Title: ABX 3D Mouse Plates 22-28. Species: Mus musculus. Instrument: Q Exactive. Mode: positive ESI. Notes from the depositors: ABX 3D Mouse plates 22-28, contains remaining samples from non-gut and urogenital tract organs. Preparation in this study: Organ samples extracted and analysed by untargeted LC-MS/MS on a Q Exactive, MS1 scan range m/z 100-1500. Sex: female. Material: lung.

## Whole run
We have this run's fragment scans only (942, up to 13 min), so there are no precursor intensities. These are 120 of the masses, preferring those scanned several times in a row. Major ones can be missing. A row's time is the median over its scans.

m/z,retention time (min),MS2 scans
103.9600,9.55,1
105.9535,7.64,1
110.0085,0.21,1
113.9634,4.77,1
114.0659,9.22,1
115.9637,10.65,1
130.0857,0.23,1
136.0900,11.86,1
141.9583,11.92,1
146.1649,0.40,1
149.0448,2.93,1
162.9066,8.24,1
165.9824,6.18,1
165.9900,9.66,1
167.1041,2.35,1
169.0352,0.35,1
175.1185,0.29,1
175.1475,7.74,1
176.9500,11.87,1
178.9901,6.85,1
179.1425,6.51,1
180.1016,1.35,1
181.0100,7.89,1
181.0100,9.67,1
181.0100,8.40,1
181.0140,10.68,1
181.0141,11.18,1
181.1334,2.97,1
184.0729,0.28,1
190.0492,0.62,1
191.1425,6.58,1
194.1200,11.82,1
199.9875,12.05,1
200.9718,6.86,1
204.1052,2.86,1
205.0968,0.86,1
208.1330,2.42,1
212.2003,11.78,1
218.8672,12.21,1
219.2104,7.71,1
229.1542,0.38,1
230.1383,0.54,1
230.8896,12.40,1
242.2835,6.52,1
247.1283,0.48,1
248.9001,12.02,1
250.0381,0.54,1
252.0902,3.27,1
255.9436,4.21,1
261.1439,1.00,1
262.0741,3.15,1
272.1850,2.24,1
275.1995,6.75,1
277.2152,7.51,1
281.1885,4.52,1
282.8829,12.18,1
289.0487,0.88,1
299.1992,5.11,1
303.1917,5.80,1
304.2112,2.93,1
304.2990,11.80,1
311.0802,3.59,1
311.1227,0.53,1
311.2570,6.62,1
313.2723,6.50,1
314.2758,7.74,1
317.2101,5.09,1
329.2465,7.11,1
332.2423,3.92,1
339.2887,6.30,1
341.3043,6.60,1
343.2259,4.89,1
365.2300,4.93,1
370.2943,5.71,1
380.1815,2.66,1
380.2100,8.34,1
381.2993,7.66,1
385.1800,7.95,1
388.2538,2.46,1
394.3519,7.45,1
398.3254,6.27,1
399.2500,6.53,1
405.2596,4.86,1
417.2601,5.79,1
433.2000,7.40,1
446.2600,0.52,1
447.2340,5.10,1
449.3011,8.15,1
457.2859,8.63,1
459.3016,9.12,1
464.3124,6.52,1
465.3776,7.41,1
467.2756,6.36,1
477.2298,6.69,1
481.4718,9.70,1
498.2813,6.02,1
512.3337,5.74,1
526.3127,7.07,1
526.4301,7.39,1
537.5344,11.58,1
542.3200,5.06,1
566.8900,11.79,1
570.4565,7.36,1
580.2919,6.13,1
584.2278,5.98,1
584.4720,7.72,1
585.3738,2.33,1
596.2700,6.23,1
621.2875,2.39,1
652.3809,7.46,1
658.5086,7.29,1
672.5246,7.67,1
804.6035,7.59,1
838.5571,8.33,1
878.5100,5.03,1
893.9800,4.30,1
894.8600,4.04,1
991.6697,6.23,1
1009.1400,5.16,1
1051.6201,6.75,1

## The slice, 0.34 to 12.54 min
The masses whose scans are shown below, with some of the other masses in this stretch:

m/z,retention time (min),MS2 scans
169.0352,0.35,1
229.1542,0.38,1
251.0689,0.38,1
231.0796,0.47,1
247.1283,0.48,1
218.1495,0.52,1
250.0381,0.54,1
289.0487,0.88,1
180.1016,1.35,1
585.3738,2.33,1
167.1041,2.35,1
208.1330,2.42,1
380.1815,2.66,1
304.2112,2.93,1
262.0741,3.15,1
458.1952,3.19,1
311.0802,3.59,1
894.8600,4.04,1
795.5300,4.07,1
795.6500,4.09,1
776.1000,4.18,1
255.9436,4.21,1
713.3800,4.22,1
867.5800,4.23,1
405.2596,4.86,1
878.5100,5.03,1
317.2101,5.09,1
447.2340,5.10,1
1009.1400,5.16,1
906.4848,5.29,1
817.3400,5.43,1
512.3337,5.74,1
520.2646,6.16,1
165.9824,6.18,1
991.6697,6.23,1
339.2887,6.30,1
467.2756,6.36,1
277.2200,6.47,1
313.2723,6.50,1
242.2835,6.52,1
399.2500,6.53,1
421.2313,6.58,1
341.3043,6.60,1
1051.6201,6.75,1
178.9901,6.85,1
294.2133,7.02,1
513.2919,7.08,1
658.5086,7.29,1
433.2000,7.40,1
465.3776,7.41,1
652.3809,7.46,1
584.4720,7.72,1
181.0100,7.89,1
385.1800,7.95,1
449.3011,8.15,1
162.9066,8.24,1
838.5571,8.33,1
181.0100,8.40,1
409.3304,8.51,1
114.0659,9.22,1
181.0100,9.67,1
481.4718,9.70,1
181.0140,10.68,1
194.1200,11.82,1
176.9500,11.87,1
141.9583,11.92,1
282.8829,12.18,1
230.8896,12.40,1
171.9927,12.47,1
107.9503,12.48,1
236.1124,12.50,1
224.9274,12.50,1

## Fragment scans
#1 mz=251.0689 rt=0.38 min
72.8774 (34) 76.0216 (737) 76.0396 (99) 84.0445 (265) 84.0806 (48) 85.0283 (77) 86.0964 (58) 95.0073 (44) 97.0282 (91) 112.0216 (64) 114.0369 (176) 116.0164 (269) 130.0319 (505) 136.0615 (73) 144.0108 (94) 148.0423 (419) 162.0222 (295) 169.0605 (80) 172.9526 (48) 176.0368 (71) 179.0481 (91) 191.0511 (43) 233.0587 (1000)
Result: C8H15N2O5S+; most likely C8H14N2O5S as [M+H]+. No structure assigned. (p = 0.95). Class: Carboxylic acids and derivatives.
Peaks:
  233.0587: C8H13N2O4S+
  179.0481: C5H11N2O3S+
  176.0368: C6H10NO3S+
  169.0605: C7H9N2O3+
  162.0222: C5H8NO3S+
  148.0423: C5H10NO2S+
  144.0108: C5H6NO2S+
  130.0319: C5H8NOS+
  116.0164: C4H6NOS+
  114.0369: C5H8NS+
  112.0216: C5H6NS+
  97.0282: C5H5O2+
  86.0964: C5H12N+
  85.0283: C4H5O2+
  84.0806: C5H10N+
  84.0445: C4H6NO+
  76.0396: C2H6NO2+
  76.0216: C2H6NS+

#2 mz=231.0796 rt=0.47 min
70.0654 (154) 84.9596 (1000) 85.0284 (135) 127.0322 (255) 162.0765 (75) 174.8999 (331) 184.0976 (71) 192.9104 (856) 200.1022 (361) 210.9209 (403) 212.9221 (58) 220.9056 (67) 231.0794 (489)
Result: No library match. No confident formula. Small ions: 85.0284 C4H5O2+, 70.0654 C4H8N+. Commonly read as 70.0654 (proline immonium), though other structures fit.

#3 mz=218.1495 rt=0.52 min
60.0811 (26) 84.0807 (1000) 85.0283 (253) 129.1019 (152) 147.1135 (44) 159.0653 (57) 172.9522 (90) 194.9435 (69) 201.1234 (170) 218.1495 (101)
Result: The ion is C9H20N3O3+. (p = 1.00). Class: Carboxylic acids and derivatives.
Peaks:
  218.1495: C9H20N3O3+ (precursor)
  201.1234: C9H17N2O3+
  147.1135: C6H15N2O2+
  129.1019: C6H13N2O+
  85.0283: C4H5O2+
  84.0807: C5H10N+

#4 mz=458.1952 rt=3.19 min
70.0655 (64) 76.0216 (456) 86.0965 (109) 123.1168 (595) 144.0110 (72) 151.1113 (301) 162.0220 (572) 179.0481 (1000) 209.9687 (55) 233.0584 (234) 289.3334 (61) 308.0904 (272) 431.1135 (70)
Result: C20H32N3O7S+; most likely C20H31N3O7S as [M+H]+. No structure assigned. (p = 0.98). Class: Carboxylic acids and derivatives.
Peaks:
  308.0904: C10H18N3O6S+
  162.0220: C5H8NO3S+
  151.1113: C10H15O+
  144.0110: C5H6NO2S+
  123.1168: C9H15+
  86.0965: C5H12N+
  76.0216: C2H6NS+
  70.0655: C4H8N+
Structure candidates for C20H31N3O7S [M+H]+, most likely first:
  CCCCCC=CC=CC(=O)NC(CCC(=O)NC(CS)C(=O)NCC(=O)O)C(=O)O: 0.11
  none of these: 0.89

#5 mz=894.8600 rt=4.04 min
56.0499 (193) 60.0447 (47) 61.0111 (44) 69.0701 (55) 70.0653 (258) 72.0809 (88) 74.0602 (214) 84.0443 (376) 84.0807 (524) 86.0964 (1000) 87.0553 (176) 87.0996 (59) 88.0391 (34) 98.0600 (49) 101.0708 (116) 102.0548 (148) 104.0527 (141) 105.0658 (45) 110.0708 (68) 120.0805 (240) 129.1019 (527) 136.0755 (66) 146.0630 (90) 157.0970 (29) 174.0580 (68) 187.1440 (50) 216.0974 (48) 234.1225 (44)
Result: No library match. No confident formula. Small ions: 136.0755 C8H10NO+, 129.1019 C6H13N2O+, 120.0805 C8H10N+, 110.0708 C5H8N3+, 102.0548 C4H8NO2+, 101.0708 C4H9N2O+, 87.0553 C3H7N2O+, 86.0964 C5H12N+, 84.0807 C5H10N+, 84.0443 C4H6NO+, 74.0602 C3H8NO+, 72.0809 C4H10N+, 70.0653 C4H8N+, 69.0701 C5H9+, 56.0499 C3H6N+. Commonly read as 120.0805 (phenylalanine immonium), 86.0964 (leucine or isoleucine immonium), 84.0807 (lysine or pipecolate immonium), though other structures fit.

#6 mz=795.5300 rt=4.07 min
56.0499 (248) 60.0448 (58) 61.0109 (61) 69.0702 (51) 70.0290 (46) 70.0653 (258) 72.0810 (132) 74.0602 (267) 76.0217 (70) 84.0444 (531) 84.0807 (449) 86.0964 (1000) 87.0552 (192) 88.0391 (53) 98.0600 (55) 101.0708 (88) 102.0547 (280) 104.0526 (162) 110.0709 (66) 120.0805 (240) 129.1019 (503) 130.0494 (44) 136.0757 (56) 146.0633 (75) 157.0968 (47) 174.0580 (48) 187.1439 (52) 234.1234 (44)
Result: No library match. No confident formula. Small ions: 136.0757 C8H10NO+, 129.1019 C6H13N2O+, 120.0805 C8H10N+, 110.0709 C5H8N3+, 102.0547 C4H8NO2+, 101.0708 C4H9N2O+, 98.0600 C5H8NO+, 88.0391 C3H6NO2+, 87.0552 C3H7N2O+, 86.0964 C5H12N+, 84.0807 C5H10N+, 84.0444 C4H6NO+, 74.0602 C3H8NO+, 72.0810 C4H10N+, 70.0653 C4H8N+, 69.0702 C5H9+, 60.0448 C2H6NO+, 56.0499 C3H6N+. Commonly read as 120.0805 (phenylalanine immonium), 86.0964 (leucine or isoleucine immonium), 84.0807 (lysine or pipecolate immonium), though other structures fit.

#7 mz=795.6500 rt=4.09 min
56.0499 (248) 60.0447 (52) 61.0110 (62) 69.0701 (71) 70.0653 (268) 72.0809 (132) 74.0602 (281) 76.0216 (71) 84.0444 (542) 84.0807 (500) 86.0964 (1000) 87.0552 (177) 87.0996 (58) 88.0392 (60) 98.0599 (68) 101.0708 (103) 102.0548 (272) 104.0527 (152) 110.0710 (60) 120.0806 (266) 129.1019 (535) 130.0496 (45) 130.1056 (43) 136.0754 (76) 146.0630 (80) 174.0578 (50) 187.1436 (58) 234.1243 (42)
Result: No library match. No confident formula. Small ions: 136.0754 C8H10NO+, 129.1019 C6H13N2O+, 120.0806 C8H10N+, 110.0710 C5H8N3+, 102.0548 C4H8NO2+, 101.0708 C4H9N2O+, 98.0599 C5H8NO+, 88.0392 C3H6NO2+, 87.0552 C3H7N2O+, 86.0964 C5H12N+, 84.0807 C5H10N+, 84.0444 C4H6NO+, 74.0602 C3H8NO+, 72.0809 C4H10N+, 70.0653 C4H8N+, 69.0701 C5H9+, 60.0447 C2H6NO+, 56.0499 C3H6N+. Commonly read as 120.0806 (phenylalanine immonium), 86.0964 (leucine or isoleucine immonium), 84.0807 (lysine or pipecolate immonium), though other structures fit.

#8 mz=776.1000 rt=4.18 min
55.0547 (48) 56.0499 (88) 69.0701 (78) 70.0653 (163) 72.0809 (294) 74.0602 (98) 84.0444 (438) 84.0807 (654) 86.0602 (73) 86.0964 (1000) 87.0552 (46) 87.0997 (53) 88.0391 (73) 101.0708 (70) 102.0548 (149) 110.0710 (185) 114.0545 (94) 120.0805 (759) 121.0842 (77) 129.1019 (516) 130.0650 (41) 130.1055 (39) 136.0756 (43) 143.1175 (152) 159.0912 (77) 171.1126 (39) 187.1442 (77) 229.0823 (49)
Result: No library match. No confident formula. Small ions: 159.0912 C10H11N2+, 143.1175 C7H15N2O+, 129.1019 C6H13N2O+, 120.0805 C8H10N+, 114.0545 C5H8NO2+, 110.0710 C5H8N3+, 102.0548 C4H8NO2+, 101.0708 C4H9N2O+, 88.0391 C3H6NO2+, 86.0964 C5H12N+, 86.0602 C4H8NO+, 84.0807 C5H10N+, 84.0444 C4H6NO+, 74.0602 C3H8NO+, 72.0809 C4H10N+, 70.0653 C4H8N+, 69.0701 C5H9+, 56.0499 C3H6N+. Commonly read as 120.0805 (phenylalanine immonium), 110.0710 (histidine immonium), 86.0964 (leucine or isoleucine immonium), though other structures fit.

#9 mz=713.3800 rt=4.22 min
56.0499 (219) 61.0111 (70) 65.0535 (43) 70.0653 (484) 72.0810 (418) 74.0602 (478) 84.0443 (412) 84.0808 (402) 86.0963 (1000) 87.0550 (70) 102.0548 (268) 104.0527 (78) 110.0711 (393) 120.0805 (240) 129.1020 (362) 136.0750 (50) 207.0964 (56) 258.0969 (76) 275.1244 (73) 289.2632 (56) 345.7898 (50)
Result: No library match. Ranked ion formulas (unconfirmed): C30H57N4O15+, score 0.16. Small ions: 129.1020 C6H13N2O+, 120.0805 C8H10N+, 110.0711 C5H8N3+, 102.0548 C4H8NO2+, 87.0550 C3H7N2O+, 86.0963 C5H12N+, 84.0808 C5H10N+, 84.0443 C4H6NO+, 74.0602 C3H8NO+, 72.0810 C4H10N+, 70.0653 C4H8N+, 56.0499 C3H6N+. Commonly read as 120.0805 (phenylalanine immonium), 110.0711 (histidine immonium), 86.0963 (leucine or isoleucine immonium), though other structures fit.

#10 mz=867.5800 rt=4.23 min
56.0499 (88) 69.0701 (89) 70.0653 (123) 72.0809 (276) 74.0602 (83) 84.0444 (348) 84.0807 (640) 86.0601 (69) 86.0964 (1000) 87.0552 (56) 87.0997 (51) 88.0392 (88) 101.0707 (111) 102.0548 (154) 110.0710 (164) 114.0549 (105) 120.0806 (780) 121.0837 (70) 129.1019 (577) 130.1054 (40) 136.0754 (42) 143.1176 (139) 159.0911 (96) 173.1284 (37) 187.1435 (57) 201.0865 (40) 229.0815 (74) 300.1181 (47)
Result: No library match. No confident formula. Small ions: 159.0911 C10H11N2+, 143.1176 C7H15N2O+, 129.1019 C6H13N2O+, 120.0806 C8H10N+, 114.0549 C5H8NO2+, 110.0710 C5H8N3+, 102.0548 C4H8NO2+, 101.0707 C4H9N2O+, 88.0392 C3H6NO2+, 87.0552 C3H7N2O+, 86.0964 C5H12N+, 86.0601 C4H8NO+, 84.0807 C5H10N+, 84.0444 C4H6NO+, 74.0602 C3H8NO+, 72.0809 C4H10N+, 70.0653 C4H8N+, 69.0701 C5H9+, 56.0499 C3H6N+. Commonly read as 120.0806 (phenylalanine immonium), 110.0710 (histidine immonium), 86.0964 (leucine or isoleucine immonium), though other structures fit.

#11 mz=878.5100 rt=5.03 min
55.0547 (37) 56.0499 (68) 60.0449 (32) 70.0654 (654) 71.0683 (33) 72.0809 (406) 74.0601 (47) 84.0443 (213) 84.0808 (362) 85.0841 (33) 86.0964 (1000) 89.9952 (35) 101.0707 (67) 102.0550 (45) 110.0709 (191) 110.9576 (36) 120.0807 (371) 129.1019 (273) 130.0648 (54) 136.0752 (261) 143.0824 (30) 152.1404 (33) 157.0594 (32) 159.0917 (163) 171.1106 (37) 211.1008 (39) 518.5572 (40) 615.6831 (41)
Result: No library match. No confident formula. Small ions: 159.0917 C10H11N2+, 130.0648 C9H8N+, 129.1019 C6H13N2O+, 120.0807 C8H10N+, 110.0709 C5H8N3+, 101.0707 C4H9N2O+, 86.0964 C5H12N+, 84.0808 C5H10N+, 84.0443 C4H6NO+, 72.0809 C4H10N+, 70.0654 C4H8N+, 56.0499 C3H6N+. Commonly read as 159.0917 (tryptophan immonium), 120.0807 (phenylalanine immonium), 110.0709 (histidine immonium), though other structures fit.

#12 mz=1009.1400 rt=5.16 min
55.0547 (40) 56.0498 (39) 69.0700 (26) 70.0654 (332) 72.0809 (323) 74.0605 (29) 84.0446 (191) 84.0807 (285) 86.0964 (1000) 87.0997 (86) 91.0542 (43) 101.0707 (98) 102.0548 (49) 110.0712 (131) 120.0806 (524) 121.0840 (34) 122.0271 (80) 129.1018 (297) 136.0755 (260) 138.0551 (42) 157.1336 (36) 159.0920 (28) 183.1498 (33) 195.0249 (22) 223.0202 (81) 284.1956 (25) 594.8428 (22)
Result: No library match. No confident formula. Small ions: 136.0755 C8H10NO+, 129.1018 C6H13N2O+, 120.0806 C8H10N+, 110.0712 C5H8N3+, 101.0707 C4H9N2O+, 86.0964 C5H12N+, 84.0807 C5H10N+, 84.0446 C4H6NO+, 72.0809 C4H10N+, 70.0654 C4H8N+. Commonly read as 136.0755 (tyrosine immonium), 120.0806 (phenylalanine immonium), 86.0964 (leucine or isoleucine immonium), though other structures fit.

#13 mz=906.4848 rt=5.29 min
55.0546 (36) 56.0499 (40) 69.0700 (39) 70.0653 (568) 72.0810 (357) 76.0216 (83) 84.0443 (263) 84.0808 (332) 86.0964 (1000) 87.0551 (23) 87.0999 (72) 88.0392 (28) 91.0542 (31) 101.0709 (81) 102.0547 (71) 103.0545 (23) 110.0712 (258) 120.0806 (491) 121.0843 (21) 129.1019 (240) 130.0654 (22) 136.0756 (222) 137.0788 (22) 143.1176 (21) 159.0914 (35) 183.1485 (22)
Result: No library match. No confident formula. Small ions: 136.0756 C8H10NO+, 129.1019 C6H13N2O+, 120.0806 C8H10N+, 110.0712 C5H8N3+, 102.0547 C4H8NO2+, 101.0709 C4H9N2O+, 86.0964 C5H12N+, 84.0808 C5H10N+, 84.0443 C4H6NO+, 72.0810 C4H10N+, 70.0653 C4H8N+. Commonly read as 136.0756 (tyrosine immonium), 120.0806 (phenylalanine immonium), 110.0712 (histidine immonium), though other structures fit.

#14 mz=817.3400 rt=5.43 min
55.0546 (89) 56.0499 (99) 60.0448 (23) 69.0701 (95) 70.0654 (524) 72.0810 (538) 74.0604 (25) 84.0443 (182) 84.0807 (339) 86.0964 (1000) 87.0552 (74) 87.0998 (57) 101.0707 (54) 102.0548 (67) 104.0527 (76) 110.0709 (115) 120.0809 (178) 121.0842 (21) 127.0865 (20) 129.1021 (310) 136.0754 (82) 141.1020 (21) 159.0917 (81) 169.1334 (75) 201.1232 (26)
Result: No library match. No confident formula. Small ions: 169.1334 C9H17N2O+, 159.0917 C10H11N2+, 136.0754 C8H10NO+, 129.1021 C6H13N2O+, 120.0809 C8H10N+, 110.0709 C5H8N3+, 102.0548 C4H8NO2+, 101.0707 C4H9N2O+, 87.0552 C3H7N2O+, 86.0964 C5H12N+, 84.0807 C5H10N+, 84.0443 C4H6NO+, 72.0810 C4H10N+, 70.0654 C4H8N+, 69.0701 C5H9+, 56.0499 C3H6N+, 55.0546 C4H7+. Commonly read as 120.0809 (phenylalanine immonium), 86.0964 (leucine or isoleucine immonium), 84.0807 (lysine or pipecolate immonium), though other structures fit.

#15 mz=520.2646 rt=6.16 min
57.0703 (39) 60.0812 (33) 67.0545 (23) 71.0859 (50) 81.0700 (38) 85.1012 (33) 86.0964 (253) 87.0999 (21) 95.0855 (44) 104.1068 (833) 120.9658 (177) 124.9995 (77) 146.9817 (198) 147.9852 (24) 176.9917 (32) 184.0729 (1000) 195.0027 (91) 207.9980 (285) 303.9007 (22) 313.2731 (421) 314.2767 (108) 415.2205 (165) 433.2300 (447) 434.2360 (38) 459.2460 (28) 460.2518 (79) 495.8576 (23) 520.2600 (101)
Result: The ion is C22H44NNaO9P+. (p = 0.91). Class: Glycerophospholipids.
Peaks:
  520.2600: C22H44NNaO9P+ (precursor)
  415.2205: C19H37NaO6P+
  313.2731: C19H37O3+
  207.9980: C3H8NNaO6P+
  195.0027: C3H9NaO6P+
  146.9817: C2H5NaO4P+
  104.1068: C5H14NO+
  95.0855: C7H11+
  86.0964: C5H12N+
  71.0859: C5H11+

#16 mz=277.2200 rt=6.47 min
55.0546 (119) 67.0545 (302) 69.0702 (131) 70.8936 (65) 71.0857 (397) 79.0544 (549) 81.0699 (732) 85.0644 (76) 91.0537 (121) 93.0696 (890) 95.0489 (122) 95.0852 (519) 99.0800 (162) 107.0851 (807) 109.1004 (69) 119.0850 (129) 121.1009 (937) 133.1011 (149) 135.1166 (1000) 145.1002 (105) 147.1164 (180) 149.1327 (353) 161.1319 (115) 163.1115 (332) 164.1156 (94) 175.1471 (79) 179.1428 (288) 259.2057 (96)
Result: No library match. Ranked ion formulas (unconfirmed): C15H33O2S+, score 0.18. Small ions: 71.0857 C5H11+, 69.0702 C5H9+, 67.0545 C5H7+, 55.0546 C4H7+.

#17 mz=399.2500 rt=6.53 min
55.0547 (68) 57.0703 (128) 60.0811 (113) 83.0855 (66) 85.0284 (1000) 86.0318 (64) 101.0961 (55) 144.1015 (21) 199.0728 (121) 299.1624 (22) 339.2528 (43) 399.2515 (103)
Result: [M+H]+ of C18H39O7P: Tri(butoxyethyl)phosphate, CCCCOCCOP(=O)(OCCOCCCC)OCCOCCCC. (p = 0.91). Class: Organic phosphoric acids and derivatives.
Peaks:
  399.2515: C18H40O7P+ (precursor)
  199.0728: C6H16O5P+
  101.0961: C6H13O+
  85.0284: C4H5O2+
  83.0855: C6H11+
  57.0703: C4H9+
  55.0547: C4H7+
Structure candidates for C18H39O7P [M+H]+, most likely first:
  Tri(butoxyethyl)phosphate, CCCCOCCOP(=O)(OCCOCCCC)OCCOCCCC: 0.91
  none of these: 0.09

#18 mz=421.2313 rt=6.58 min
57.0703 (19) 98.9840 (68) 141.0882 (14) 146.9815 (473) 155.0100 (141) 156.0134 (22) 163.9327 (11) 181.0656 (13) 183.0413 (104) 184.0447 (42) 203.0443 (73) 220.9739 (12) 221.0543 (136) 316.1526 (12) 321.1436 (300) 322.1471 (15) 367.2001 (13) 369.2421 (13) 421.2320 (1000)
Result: Appears at about the same time as scan 17, and the two masses fit one molecule, C18H39O7P, as [M+H]+ there and [M+Na]+ here. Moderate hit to Tri(butoxyethyl)phosphate, CCCCOCCOP(=O)(OCCOCCCC)OCCOCCCC; C18H39O7P as [M+Na]+. The formula is firmer than the structure. Belongs to Organic phosphoric acids and derivatives.
Peaks:
  421.2320: C18H39NaO7P+ (precursor)
  321.1436: C12H27NaO6P+
  221.0543: C6H15NaO5P+
  203.0443: C6H13NaO4P+
  146.9815: C2H5NaO4P+
  141.0882: C6H14NaO2+

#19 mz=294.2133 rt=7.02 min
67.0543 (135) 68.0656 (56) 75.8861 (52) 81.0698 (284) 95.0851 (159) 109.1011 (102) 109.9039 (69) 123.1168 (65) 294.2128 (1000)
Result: Best ion formula, uncertain: C18H29O3+. What was isolated is the M+1 isotope of that ion. (p = 0.76)

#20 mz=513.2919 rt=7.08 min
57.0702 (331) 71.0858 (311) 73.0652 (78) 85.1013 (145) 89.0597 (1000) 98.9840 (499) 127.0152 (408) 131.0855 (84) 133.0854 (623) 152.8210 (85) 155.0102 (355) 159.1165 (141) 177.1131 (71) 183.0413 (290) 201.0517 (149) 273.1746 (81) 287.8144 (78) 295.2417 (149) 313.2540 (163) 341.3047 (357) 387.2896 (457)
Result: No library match. Ranked ion formulas (unconfirmed): C27H42N2NaO6+, score 0.10. Small ions: 159.1165 C12H15+, 133.0854 C6H13O3+, 131.0855 C10H11+, 89.0597 C4H9O2+, 85.1013 C6H13+, 73.0652 C4H9O+, 71.0858 C5H11+, 57.0702 C4H9+. Commonly read as 133.0854 (polyethylene glycol unit), 89.0597 (polyethylene glycol unit), though other structures fit.

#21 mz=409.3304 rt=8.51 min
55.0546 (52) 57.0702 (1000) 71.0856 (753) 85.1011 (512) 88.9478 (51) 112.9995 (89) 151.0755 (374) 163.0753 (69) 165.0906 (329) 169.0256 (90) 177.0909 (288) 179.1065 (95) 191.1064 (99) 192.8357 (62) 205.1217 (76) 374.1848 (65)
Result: Best ion formula, uncertain: C25H45O4+. (p = 0.68).
Peaks:
  205.1217: C13H17O2+
  191.1064: C12H15O2+
  179.1065: C11H15O2+
  177.0909: C11H13O2+
  165.0906: C10H13O2+
  163.0753: C10H11O2+
  151.0755: C9H11O2+
  85.1011: C6H13+
  71.0856: C5H11+
  57.0702: C4H9+
  55.0546: C4H7+

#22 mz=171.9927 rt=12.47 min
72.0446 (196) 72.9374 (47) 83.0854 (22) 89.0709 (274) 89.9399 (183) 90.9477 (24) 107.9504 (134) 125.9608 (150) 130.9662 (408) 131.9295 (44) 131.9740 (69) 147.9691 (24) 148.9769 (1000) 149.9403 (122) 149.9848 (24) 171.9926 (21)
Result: Reads as inorganic or metal-containing ion. (p = 0.80)

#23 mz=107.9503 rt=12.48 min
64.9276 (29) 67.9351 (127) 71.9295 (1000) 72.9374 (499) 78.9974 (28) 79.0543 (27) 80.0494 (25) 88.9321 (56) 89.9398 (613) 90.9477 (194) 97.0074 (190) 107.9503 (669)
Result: Reads as inorganic or metal-containing ion. (p = 0.80)

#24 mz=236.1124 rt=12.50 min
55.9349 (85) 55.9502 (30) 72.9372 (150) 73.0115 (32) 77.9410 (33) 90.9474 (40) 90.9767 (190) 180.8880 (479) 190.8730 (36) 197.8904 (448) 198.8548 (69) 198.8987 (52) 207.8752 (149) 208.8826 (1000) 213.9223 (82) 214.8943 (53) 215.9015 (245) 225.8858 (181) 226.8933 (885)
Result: Reads as inorganic or metal-containing ion. (p = 0.80)

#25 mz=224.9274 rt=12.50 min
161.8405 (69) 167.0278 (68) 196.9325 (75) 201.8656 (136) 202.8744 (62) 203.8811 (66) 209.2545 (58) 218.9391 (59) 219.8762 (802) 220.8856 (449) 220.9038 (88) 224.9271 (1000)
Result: Reads as inorganic or metal-containing ion. (p = 0.80)

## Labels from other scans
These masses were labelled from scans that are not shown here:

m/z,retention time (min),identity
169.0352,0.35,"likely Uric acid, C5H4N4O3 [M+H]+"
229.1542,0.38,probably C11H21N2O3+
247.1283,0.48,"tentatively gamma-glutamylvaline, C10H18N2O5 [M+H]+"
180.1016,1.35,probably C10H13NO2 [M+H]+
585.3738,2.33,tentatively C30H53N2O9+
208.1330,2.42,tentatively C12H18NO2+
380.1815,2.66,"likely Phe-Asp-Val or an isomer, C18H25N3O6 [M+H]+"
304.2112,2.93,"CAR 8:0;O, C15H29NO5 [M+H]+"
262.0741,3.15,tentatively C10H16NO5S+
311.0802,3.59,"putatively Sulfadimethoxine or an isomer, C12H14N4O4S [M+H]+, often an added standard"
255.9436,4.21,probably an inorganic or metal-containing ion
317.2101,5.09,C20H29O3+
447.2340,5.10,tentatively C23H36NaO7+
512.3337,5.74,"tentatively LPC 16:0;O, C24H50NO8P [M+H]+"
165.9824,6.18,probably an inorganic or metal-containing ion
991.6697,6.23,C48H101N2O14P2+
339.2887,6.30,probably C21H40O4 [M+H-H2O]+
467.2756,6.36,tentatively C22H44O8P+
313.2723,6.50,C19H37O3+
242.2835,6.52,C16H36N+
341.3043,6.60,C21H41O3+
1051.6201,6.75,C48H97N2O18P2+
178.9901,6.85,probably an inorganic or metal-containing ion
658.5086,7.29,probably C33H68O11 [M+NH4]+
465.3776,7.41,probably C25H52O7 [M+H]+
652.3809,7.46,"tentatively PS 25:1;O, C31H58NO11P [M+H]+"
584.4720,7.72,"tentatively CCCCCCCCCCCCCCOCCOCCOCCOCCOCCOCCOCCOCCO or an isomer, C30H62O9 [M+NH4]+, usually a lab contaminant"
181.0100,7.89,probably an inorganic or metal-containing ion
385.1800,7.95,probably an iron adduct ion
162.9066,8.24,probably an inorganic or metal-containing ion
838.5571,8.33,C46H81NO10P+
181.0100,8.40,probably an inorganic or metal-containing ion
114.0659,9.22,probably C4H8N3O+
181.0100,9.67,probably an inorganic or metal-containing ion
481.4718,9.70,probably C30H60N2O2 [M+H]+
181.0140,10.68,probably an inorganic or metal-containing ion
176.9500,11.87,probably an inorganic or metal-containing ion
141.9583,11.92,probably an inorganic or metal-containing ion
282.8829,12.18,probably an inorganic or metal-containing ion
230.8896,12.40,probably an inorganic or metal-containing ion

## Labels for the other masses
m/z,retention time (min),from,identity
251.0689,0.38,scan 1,probably C8H14N2O5S [M+H]+
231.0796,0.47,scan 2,not assigned
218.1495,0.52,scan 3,C9H20N3O3+
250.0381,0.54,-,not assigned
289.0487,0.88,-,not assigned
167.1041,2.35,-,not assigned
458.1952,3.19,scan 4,probably C20H31N3O7S [M+H]+
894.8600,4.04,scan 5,not assigned
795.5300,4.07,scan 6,not assigned
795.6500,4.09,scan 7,not assigned
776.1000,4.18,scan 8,not assigned
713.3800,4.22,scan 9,not assigned
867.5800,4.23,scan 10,not assigned
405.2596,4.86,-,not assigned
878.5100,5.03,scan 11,not assigned
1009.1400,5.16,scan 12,not assigned
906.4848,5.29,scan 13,not assigned
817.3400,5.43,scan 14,not assigned
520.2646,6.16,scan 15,C22H44NNaO9P+
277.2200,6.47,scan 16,not assigned
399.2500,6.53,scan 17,"Tri(butoxyethyl)phosphate, C18H39O7P [M+H]+, usually a lab contaminant"
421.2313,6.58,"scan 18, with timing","probably [M+Na]+ of the molecule that gives 399.2500 (Tri(butoxyethyl)phosphate), usually a lab contaminant"
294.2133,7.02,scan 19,perhaps an isotope peak of C18H29O3+
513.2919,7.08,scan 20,not assigned
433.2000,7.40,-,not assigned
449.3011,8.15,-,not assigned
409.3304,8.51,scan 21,tentatively C25H45O4+
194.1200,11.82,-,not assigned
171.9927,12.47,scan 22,probably an inorganic or metal-containing ion
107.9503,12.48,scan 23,probably an inorganic or metal-containing ion
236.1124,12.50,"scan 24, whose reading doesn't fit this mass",not assigned
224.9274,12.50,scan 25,probably an inorganic or metal-containing ion

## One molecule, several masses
- At 6.53 min, 2 masses probably come from one molecule, Tri(butoxyethyl)phosphate (C18H39O7P), usually a lab contaminant: 399.2500 [M+H]+ and 421.2313 [M+Na]+.